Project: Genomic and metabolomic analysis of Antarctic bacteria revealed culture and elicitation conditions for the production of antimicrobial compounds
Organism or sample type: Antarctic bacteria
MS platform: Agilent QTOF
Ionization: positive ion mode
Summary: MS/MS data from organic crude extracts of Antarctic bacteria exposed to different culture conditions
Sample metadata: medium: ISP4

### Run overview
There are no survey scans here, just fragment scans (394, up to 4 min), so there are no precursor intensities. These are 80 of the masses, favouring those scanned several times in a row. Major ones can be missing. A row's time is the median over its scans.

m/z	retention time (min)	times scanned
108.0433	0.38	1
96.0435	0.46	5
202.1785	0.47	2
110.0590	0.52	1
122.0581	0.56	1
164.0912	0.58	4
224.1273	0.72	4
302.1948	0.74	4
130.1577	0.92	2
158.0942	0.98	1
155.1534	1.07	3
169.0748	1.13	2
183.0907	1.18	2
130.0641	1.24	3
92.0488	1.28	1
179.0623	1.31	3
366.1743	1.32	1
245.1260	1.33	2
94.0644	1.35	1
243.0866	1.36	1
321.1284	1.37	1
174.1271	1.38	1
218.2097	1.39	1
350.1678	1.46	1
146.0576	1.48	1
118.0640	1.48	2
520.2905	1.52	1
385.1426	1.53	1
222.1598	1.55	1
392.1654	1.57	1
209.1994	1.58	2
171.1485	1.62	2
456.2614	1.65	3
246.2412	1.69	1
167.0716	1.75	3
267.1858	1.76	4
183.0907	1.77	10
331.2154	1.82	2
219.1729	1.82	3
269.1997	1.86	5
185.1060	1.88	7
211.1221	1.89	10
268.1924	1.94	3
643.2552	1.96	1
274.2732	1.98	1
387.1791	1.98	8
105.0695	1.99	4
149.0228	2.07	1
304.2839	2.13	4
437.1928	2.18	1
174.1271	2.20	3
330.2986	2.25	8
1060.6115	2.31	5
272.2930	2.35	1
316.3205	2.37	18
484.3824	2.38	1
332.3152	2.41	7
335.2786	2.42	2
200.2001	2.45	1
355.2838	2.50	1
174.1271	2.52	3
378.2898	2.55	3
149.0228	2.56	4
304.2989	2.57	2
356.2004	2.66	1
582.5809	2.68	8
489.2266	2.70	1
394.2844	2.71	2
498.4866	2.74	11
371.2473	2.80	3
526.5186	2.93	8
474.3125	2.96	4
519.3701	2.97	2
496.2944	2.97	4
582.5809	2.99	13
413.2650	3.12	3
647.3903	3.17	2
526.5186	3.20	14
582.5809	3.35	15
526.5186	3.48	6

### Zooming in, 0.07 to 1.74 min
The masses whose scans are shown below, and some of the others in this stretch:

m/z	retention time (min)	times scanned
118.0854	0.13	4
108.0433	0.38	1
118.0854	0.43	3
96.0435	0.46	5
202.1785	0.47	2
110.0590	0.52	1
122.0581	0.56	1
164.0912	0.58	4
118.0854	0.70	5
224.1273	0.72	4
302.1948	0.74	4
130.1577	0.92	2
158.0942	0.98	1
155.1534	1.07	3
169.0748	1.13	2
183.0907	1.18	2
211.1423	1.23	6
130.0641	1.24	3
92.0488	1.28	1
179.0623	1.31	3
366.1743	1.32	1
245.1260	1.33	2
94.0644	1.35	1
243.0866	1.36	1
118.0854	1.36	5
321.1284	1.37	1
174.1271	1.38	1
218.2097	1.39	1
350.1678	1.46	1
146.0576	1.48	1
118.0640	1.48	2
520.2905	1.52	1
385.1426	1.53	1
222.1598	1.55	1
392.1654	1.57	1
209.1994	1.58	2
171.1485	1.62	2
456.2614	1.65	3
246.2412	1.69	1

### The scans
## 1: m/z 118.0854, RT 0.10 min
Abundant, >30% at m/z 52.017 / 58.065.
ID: Composition C5H12NO2+; not identified further. A better scan would help confirm this.
Annotated peaks: m/z 52.017 C3H2N+; m/z 58.065 C3H8N+ (loss of C2H4O2)

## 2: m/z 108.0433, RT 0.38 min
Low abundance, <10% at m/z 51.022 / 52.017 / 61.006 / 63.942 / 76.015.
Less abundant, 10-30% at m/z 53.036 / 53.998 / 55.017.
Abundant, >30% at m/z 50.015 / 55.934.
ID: Likely formula C6H5NO ([M+H]+, ion C6H6NO+). Some main peaks are unassigned, so the spectrum may be mixed.

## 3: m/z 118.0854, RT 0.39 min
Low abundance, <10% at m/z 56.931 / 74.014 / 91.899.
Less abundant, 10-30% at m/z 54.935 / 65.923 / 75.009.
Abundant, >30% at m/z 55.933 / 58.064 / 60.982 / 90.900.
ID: Likely inorganic or metal-containing ion.

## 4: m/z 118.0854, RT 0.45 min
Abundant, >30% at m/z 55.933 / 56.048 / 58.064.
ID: Composition C5H12NO2+; not identified further.
Annotated peaks: m/z 56.048 C3H6N+ (loss of C2H6O2); m/z 58.064 C3H8N+ (loss of C2H4O2)

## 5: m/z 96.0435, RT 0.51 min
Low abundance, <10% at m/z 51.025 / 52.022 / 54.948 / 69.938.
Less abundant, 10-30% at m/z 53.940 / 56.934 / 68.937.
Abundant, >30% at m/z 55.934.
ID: Ion formula probably C5H6NO+. A better scan would help confirm this. Some main peaks are unassigned, so the spectrum may be mixed.

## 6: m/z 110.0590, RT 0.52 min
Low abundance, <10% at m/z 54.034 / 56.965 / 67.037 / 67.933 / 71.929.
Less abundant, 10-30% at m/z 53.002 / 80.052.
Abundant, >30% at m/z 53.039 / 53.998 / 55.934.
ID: Likely formula C6H7NO ([M+H]+, ion C6H8NO+). Some main peaks are unassigned, so the spectrum may be mixed.

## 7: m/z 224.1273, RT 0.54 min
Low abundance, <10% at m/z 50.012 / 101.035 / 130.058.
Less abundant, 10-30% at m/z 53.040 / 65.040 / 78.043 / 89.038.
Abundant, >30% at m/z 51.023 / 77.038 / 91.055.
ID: Composition C12H18NO3+; not identified further. A better scan would help confirm this.
Annotated peaks: m/z 51.023 C4H3+ (loss of C8H15NO3); m/z 77.038 C6H5+ (loss of C6H13NO3); m/z 89.038 C7H5+ (loss of C5H13NO3); m/z 91.055 C7H7+ (loss of C5H11NO3)

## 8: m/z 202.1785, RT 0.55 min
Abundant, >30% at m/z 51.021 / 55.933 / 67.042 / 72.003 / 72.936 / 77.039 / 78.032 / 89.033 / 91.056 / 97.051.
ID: Ion formula probably C11H24NO2+. A better scan would help confirm this. Some main peaks are unassigned, so the spectrum may be mixed.

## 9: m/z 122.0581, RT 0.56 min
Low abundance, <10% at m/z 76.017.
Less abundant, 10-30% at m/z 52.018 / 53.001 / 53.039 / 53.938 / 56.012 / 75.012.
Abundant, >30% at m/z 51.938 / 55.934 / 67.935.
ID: Composition C5H9NNaO+; not identified further. This ion alone may not settle the call. Some main peaks are unassigned, so the spectrum may be mixed.

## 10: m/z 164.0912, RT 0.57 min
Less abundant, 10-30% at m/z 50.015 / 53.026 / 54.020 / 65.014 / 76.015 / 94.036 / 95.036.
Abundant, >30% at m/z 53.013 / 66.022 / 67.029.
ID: [M+H]+ of C7H9N5, probably 6-dimethylaminopurine, CN(C)c1ncnc2nc[nH]c12.
Ranked candidates for C7H9N5 [M+H]+: 6-dimethylaminopurine, CN(C)c1ncnc2nc[nH]c12 (85%); other (15%)
Annotated peaks: m/z 53.013 C2HN2+ (loss of C5H9N3); m/z 65.014 C3HN2+ (loss of C4H9N3); m/z 67.029 C3H3N2+ (loss of C4H7N3)

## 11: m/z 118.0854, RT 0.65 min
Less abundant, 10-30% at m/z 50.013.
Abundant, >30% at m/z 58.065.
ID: Ion formula probably C5H12NO2+.
Annotated peaks: m/z 58.065 C3H8N+ (loss of C2H4O2)

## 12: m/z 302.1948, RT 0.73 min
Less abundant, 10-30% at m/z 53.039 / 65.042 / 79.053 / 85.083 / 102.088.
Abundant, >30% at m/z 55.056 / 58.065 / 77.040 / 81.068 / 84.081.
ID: Likely formula C15H27NO5 ([M+H]+, ion C15H28NO5+).
Ranked candidates for C15H27NO5 [M+H]+: CC1(C)CC(OC(=O)CCC(=O)O)CC(C)(C)N1CCO (11%); CC1(C)CC(O)CC(C)(C)N1CCOC(=O)CCC(=O)O (4%); other (85%)
Annotated peaks: m/z 53.039 C4H5+; m/z 55.056 C4H7+; m/z 58.065 C3H8N+; m/z 79.053 C6H7+; m/z 84.081 C5H10N+

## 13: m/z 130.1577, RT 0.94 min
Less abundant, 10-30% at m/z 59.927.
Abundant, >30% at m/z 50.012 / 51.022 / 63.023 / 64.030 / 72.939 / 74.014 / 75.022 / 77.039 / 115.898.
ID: Ion formula probably C8H20N+. A better scan would help confirm this. Some main peaks are unassigned, so the spectrum may be mixed.

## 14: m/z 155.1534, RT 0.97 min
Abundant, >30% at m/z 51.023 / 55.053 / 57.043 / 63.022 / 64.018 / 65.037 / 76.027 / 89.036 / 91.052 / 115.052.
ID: Composition C9H19N2+; not identified further.
Annotated peaks: m/z 51.023 C4H3+; m/z 55.053 C4H7+ (loss of C5H12N2); m/z 57.043 C2H5N2+ (loss of C7H14); m/z 63.022 C5H3+; m/z 65.037 C5H5+

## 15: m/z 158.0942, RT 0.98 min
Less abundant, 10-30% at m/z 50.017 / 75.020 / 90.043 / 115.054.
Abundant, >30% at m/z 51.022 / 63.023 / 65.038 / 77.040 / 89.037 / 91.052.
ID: Small ions: 63.023 C5H3+. No formula scored well. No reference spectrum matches.

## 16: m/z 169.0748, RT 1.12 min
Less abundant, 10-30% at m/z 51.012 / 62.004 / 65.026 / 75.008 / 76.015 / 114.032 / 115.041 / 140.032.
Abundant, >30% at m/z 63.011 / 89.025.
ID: Likely formula C11H8N2 ([M+H]+, ion C11H9N2+). A better scan would help confirm this.
Ranked candidates for C11H8N2 [M+H]+: Norharman, c1ccc2c(c1)[nH]c1cnccc12 (48%); C1=Cc2c[nH]c3cccc(c23)C=N1 (4%); other (48%)
Annotated peaks: m/z 62.004 C4N+ (loss of C7H9N)

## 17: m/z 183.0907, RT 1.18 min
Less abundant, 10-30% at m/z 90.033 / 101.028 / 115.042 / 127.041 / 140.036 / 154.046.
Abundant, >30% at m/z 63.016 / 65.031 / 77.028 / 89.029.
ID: Ion formula probably C12H11N2+. A better scan would help confirm this. Some main peaks are unassigned, so the spectrum may be mixed.

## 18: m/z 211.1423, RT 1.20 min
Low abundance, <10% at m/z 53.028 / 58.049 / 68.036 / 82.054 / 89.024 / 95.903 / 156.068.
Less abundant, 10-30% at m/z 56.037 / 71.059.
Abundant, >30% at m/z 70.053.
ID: Ion formula probably C11H19N2O2+. A better scan would help confirm this.

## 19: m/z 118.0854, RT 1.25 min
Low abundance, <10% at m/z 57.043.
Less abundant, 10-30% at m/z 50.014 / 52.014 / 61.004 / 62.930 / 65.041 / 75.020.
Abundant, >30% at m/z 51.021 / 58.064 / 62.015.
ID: Composition C5H12NO2+; not identified further. A better scan would help confirm this.
Annotated peaks: m/z 51.021 C4H3+; m/z 58.064 C3H8N+ (loss of C2H4O2)

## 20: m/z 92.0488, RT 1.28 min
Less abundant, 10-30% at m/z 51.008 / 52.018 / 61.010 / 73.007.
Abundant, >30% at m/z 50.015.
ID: Ion formula probably C6H6N+.

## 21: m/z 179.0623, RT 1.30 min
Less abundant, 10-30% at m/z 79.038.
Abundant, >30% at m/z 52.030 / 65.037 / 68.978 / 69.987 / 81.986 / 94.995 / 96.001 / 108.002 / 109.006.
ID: Ion formula probably C9H11N2S+.
Annotated peaks: m/z 65.037 C5H5+ (loss of C4H6N2S); m/z 68.978 C3HS+ (loss of C6H10N2); m/z 94.995 C5H3S+ (loss of C4H8N2)

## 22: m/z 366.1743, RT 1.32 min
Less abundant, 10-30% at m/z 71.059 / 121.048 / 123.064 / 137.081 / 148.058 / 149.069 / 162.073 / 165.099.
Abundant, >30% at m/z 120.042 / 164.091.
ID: Likely formula C16H23N5O5 ([M+H]+, ion C16H24N5O5+).
Ranked candidates for C16H23N5O5 [M+H]+: CN(C)c1ncnc2c1ncn2C1OC(CO)C(O)C1OC1CCCO1 (9%); CCCC(=O)OCC1OC(n2cnc3c(N(C)C)ncnc32)C(O)C1O (in silico) (8%); CC(C)C(=O)OCC1OC(n2cnc3c(N(C)C)ncnc32)C(O)C1O (in silico) (5%); other (78%)
Annotated peaks: m/z 71.059 C3H7N2+; m/z 121.048 C4H9O4+; m/z 123.064 C4H11O4+; m/z 165.099 C4H13N4O3+

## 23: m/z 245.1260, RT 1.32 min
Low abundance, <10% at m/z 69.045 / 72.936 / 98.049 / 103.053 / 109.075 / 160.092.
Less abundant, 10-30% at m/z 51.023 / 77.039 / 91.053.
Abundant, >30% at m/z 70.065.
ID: Tentatively cyclo(L-Phe-D-Pro), O=C1NC(Cc2ccccc2)C(=O)N2CCCC12 or a related isomer (C14H16N2O2, [M+H]+).
Annotated peaks: m/z 51.023 C4H3+ (loss of C10H14N2O2); m/z 69.045 C3H5N2+ (loss of C11H12O2); m/z 70.065 C4H8N+ (loss of C10H9NO2); m/z 77.039 C6H5+ (loss of C8H12N2O2); m/z 91.053 C7H7+ (loss of C7H10N2O2); m/z 103.053 C8H7+ (loss of C6H10N2O2); m/z 109.075 C6H9N2+ (loss of C8H8O2)

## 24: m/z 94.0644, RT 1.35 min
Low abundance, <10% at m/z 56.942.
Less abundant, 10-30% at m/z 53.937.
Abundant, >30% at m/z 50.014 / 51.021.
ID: Composition C6H8N+; not identified further.
Annotated peaks: m/z 51.021 C4H3+ (loss of C2H5N)

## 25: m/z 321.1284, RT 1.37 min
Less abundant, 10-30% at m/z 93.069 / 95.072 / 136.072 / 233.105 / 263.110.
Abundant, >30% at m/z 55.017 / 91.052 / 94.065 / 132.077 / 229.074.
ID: Small ions: 94.065 C6H8N+, 55.017 C3H3O+. No formula scored well. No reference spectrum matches.

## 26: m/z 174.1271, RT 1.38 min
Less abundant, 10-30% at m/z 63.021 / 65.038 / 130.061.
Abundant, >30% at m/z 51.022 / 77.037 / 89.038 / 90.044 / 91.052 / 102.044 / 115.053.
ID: Composition C12H16N+; not identified further. A better scan would help confirm this.
Annotated peaks: m/z 51.022 C4H3+ (loss of C8H13N); m/z 65.038 C5H5+ (loss of C7H11N); m/z 77.037 C6H5+ (loss of C6H11N); m/z 89.038 C7H5+ (loss of C5H11N); m/z 115.053 C9H7+ (loss of C3H9N)

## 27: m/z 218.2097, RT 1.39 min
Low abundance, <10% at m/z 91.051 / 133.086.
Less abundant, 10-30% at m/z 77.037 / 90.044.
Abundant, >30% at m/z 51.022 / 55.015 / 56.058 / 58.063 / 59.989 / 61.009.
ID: Ion formula probably C12H28NO2+. A better scan would help confirm this. Some main peaks are unassigned, so the spectrum may be mixed.

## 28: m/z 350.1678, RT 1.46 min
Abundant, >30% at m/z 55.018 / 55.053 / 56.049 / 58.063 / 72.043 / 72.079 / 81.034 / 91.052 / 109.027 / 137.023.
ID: Small ions: 72.079 C4H10N+, 72.043 C3H6NO+, 56.049 C3H6N+, 55.053 C4H7+, 55.018 C3H3O+. No formula scored well. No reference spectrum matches.

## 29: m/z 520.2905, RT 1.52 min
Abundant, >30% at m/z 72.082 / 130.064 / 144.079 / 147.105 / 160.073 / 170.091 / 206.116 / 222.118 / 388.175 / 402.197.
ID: Small ions: 72.082 C4H10N+. No formula scored well. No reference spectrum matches.

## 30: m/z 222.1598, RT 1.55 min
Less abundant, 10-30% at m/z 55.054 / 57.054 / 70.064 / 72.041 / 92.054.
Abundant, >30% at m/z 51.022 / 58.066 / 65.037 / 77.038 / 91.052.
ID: Small ions: 70.064 C4H8N+, 58.066 C3H8N+, 55.054 C4H7+. Commonly read as 70.064 (proline immonium), though other structures fit. No formula scored well. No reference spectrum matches.

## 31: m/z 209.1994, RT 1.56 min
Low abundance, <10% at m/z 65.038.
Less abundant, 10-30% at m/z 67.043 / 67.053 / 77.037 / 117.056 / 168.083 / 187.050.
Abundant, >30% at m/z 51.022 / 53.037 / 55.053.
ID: Ion formula probably C13H25N2+.
Annotated peaks: m/z 51.022 C4H3+ (loss of C9H22N2); m/z 53.037 C4H5+ (loss of C9H20N2); m/z 55.053 C4H7+ (loss of C9H18N2); m/z 65.038 C5H5+ (loss of C8H20N2); m/z 67.053 C5H7+ (loss of C8H18N2); m/z 77.037 C6H5+

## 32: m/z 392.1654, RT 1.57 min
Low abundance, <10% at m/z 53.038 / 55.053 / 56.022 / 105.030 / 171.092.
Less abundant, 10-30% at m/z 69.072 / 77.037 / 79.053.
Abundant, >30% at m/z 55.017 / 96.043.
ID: Small ions: 55.053 C4H7+, 55.017 C3H3O+. No formula scored well. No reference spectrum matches.

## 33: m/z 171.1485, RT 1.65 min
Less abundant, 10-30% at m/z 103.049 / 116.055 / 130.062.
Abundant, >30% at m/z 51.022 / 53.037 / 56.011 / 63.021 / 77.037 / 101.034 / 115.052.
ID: Likely formula C9H18N2O ([M+H]+, ion C9H19N2O+). A better scan would help confirm this.
Annotated peaks: m/z 51.022 C4H3+; m/z 53.037 C4H5+ (loss of C5H14N2O); m/z 63.021 C5H3+; m/z 77.037 C6H5+

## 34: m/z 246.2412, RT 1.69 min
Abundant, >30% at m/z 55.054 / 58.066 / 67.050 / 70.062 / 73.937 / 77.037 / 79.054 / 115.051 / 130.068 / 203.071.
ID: Ion formula probably C14H32NO2+. A better scan would help confirm this. Some main peaks are unassigned, so the spectrum may be mixed.

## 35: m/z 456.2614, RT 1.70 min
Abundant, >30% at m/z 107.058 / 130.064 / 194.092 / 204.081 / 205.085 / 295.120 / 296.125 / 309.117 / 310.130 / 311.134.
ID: No formula scored well. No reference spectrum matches.

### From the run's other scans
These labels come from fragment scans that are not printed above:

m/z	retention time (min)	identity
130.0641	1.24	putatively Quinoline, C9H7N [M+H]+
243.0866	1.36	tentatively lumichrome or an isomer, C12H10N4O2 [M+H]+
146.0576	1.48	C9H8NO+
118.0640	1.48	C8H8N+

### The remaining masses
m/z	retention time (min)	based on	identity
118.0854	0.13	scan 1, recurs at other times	probably C5H12NO2+ (perhaps background, or a peak's tail)
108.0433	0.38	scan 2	probably C6H5NO [M+H]+ (the spectrum may be mixed)
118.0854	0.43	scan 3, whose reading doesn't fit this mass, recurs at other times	unassigned (perhaps background, or a peak's tail)
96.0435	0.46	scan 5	tentatively C5H6NO+ (the spectrum may be mixed)
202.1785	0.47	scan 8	tentatively C11H24NO2+ (the spectrum may be mixed)
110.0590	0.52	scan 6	probably C6H7NO [M+H]+ (the spectrum may be mixed)
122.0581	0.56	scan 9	probably C5H9NNaO+ (the spectrum may be mixed)
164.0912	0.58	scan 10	likely 6-dimethylaminopurine, C7H9N5 [M+H]+
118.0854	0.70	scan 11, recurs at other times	tentatively C5H12NO2+ (perhaps background, or a peak's tail)
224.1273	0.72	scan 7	probably C12H18NO3+
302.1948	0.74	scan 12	probably C15H27NO5 [M+H]+
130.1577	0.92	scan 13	tentatively C8H20N+ (the spectrum may be mixed)
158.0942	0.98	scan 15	unassigned
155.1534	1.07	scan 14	C9H19N2+
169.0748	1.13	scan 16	probably C11H8N2 [M+H]+
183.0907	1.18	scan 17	tentatively C12H11N2+ (the spectrum may be mixed)
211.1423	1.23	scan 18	tentatively C11H19N2O2+
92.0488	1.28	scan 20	tentatively C6H6N+
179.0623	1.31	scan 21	tentatively C9H11N2S+
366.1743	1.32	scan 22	probably C16H23N5O5 [M+H]+
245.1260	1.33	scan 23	tentatively cyclo(L-Phe-D-Pro) or an isomer, C14H16N2O2 [M+H]+
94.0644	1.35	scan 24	C6H8N+
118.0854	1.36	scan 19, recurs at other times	probably C5H12NO2+ (perhaps background, or a peak's tail)
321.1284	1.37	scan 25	unassigned
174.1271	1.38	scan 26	probably C12H16N+
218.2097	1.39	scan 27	tentatively C12H28NO2+ (the spectrum may be mixed)
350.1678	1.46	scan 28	unassigned
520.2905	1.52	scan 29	unassigned
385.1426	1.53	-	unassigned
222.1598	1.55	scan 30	unassigned
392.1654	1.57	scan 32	unassigned
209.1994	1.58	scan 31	tentatively C13H25N2+
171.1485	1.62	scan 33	probably C9H18N2O [M+H]+
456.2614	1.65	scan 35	unassigned
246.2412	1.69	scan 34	tentatively C14H32NO2+ (the spectrum may be mixed)